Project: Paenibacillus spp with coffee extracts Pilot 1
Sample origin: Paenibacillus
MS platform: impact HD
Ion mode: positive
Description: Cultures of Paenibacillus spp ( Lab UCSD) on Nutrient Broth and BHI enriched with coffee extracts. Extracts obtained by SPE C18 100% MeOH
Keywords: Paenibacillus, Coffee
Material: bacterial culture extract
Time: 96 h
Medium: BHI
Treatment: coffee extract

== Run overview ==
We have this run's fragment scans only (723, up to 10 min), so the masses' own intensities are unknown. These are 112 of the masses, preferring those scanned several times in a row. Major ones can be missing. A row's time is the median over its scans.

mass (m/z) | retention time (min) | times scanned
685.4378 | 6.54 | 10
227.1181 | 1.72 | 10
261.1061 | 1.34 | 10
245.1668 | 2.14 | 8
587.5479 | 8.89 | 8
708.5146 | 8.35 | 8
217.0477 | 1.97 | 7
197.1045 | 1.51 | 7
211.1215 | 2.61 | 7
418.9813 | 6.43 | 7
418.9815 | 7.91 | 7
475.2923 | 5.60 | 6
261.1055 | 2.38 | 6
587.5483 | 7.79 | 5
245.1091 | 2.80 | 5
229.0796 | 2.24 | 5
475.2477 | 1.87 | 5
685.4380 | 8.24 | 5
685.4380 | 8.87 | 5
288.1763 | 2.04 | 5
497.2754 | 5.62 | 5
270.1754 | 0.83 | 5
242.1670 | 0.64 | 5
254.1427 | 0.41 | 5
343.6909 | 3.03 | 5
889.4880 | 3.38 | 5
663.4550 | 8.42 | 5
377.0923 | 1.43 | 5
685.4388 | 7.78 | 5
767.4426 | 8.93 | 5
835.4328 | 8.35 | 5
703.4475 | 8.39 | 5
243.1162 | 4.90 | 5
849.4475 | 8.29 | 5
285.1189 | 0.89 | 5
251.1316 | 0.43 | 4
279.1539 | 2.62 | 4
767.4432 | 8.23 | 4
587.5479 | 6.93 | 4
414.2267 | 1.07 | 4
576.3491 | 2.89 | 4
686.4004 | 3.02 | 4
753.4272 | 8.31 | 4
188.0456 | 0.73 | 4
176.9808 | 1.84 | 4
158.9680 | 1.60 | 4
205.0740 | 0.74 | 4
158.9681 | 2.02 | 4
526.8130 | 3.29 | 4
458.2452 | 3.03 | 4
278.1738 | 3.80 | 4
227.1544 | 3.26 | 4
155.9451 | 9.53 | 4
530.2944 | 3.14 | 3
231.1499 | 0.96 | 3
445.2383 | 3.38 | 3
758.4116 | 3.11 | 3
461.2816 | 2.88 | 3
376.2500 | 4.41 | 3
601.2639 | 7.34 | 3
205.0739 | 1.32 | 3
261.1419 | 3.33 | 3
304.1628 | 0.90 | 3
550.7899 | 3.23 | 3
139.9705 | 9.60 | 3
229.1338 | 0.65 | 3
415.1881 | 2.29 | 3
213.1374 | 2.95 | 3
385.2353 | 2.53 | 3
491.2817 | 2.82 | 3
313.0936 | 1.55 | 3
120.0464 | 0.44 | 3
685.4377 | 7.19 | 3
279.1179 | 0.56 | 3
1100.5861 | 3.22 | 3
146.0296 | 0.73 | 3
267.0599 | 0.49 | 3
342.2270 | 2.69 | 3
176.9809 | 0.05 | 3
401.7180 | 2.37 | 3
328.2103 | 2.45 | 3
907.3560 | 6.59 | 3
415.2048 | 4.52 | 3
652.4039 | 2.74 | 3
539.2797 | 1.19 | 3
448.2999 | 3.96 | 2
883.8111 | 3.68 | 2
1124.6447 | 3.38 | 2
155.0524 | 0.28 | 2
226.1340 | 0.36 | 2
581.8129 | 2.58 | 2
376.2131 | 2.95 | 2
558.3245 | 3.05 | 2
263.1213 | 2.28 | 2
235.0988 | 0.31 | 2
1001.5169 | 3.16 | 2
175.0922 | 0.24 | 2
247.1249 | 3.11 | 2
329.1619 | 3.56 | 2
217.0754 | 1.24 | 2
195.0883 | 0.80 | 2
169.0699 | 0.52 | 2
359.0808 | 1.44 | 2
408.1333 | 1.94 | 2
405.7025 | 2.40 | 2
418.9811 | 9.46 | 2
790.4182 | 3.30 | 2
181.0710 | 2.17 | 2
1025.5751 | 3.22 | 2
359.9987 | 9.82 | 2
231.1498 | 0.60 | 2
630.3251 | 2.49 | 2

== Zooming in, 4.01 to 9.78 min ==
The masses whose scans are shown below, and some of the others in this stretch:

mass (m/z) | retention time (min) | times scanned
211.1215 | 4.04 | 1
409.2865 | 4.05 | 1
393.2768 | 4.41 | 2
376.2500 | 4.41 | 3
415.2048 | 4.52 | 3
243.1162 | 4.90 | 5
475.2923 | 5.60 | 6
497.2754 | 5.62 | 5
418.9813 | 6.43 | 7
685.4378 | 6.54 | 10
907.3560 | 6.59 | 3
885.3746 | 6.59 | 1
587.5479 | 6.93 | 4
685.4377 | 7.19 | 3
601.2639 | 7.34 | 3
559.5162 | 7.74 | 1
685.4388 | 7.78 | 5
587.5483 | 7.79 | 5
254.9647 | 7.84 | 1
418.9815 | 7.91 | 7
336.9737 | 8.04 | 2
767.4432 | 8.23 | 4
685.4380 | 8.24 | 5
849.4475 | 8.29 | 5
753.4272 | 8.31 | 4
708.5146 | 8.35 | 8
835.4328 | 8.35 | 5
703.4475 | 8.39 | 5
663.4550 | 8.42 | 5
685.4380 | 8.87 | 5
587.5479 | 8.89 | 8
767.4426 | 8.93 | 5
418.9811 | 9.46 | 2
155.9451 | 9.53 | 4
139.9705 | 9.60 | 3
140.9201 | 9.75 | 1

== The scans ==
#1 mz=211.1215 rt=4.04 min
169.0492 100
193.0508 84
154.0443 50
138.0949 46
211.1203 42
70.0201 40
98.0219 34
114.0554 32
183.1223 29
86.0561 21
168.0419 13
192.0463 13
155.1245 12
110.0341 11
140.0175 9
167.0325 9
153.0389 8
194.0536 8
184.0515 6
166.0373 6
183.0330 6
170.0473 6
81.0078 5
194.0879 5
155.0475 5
Unknown.

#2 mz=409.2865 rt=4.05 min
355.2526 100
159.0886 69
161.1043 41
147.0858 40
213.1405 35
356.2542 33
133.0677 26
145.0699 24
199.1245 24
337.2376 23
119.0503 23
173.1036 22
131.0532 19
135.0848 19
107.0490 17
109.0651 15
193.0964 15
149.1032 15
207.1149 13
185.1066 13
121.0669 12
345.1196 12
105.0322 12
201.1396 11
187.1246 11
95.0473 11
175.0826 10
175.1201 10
Losses from the precursor: 3 H2O to 355.2526. Fragments with one fitting formula: 109.0651 C7H9O+.

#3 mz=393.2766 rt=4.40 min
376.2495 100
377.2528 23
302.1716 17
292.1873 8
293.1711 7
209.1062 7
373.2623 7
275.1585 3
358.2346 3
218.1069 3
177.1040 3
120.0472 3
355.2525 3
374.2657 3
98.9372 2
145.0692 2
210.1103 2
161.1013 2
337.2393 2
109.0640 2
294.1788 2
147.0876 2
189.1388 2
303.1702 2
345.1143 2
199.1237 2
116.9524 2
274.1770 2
Losses from the precursor: NH3 to 376.2495. Candidate ion formulas, none certain: C22H37N2O4+, score 0.28.

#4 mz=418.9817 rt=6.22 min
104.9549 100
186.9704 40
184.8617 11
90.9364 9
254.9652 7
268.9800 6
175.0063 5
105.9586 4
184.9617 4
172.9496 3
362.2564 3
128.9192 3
Likely inorganic or metal-containing ion.

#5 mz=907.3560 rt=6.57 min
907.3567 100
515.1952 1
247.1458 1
Tentative composition C42H60NaO20+. This scan alone may not settle the call.

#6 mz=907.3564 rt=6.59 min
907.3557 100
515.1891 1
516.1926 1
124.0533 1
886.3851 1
Tentative composition C42H60NaO20+. This scan alone may not settle the call.

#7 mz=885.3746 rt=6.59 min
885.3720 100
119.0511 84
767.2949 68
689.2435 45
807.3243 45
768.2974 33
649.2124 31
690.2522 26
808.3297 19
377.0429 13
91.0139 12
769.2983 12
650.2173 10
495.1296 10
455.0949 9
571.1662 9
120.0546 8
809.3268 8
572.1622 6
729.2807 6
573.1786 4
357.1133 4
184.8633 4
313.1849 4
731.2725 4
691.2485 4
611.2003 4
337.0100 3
Tentative composition C42H61O20+. Another ion of the same compound would help confirm this.
Peak assignments: 313.1849 C13H29O8+; 357.1133 C23H17O4+; 571.1662 C25H31O15+; 573.1786 C25H33O15+; 611.2003 C21H39O20+; 649.2124 C31H37O15+; 690.2522 C34H42O15+•; 729.2807 C30H49O20+; 731.2725 C33H47O18+; 767.2949 C33H51O20+; 807.3243 C36H55O20+; 885.3720 C42H61O20+ precursor

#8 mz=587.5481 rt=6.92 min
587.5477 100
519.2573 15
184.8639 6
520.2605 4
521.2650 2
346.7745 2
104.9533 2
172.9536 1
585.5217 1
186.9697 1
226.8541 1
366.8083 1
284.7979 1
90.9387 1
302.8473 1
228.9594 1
Likely inorganic or metal-containing ion. This scan alone may not settle the call.

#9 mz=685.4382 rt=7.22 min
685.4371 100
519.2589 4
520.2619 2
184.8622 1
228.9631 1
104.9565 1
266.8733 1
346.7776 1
Tentative composition C42H63NaO4P+. Another ion of the same compound would help confirm this.

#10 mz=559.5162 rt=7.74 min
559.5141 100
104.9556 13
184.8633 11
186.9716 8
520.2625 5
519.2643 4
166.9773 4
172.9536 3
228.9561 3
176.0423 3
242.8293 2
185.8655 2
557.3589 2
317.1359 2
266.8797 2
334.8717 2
Likely inorganic or metal-containing ion.

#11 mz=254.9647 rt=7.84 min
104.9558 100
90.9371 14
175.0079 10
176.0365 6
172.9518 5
Likely inorganic or metal-containing ion.

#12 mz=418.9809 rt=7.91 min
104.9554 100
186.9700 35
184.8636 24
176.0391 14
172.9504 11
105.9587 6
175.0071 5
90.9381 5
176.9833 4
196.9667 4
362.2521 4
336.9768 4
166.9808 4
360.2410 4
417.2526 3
Likely inorganic or metal-containing ion.

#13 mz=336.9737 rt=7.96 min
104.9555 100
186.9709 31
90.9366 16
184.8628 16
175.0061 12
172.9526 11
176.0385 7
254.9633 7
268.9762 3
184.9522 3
Likely inorganic or metal-containing ion.

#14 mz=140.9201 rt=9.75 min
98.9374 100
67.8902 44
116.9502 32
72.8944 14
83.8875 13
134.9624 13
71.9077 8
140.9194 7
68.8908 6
Likely inorganic or metal-containing ion.

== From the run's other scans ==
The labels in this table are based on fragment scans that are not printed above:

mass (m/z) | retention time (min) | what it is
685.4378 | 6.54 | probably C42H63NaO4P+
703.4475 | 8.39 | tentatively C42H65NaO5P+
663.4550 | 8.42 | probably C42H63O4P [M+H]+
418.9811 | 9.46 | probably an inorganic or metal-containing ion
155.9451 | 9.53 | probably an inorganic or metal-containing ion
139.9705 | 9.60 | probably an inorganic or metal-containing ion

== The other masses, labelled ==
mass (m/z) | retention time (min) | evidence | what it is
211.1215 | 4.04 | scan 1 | unknown
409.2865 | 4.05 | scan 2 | unknown
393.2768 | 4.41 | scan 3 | unknown
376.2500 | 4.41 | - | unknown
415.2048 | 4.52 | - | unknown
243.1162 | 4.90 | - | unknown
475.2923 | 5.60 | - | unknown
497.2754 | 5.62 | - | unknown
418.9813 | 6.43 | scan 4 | probably an inorganic or metal-containing ion
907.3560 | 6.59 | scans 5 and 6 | tentatively C42H60NaO20+
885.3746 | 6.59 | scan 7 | tentatively C42H61O20+
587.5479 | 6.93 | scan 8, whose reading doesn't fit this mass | unknown
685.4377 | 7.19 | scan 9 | tentatively C42H63NaO4P+
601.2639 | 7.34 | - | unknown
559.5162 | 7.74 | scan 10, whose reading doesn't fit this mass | unknown
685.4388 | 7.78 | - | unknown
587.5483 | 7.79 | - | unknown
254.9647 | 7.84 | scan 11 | probably an inorganic or metal-containing ion
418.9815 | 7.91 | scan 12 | probably an inorganic or metal-containing ion
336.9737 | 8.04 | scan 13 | probably an inorganic or metal-containing ion
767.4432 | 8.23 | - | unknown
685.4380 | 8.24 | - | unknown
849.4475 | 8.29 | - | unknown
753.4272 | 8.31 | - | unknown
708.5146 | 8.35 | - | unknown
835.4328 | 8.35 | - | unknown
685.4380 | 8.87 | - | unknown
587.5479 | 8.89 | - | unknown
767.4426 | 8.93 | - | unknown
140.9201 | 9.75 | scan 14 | probably an inorganic or metal-containing ion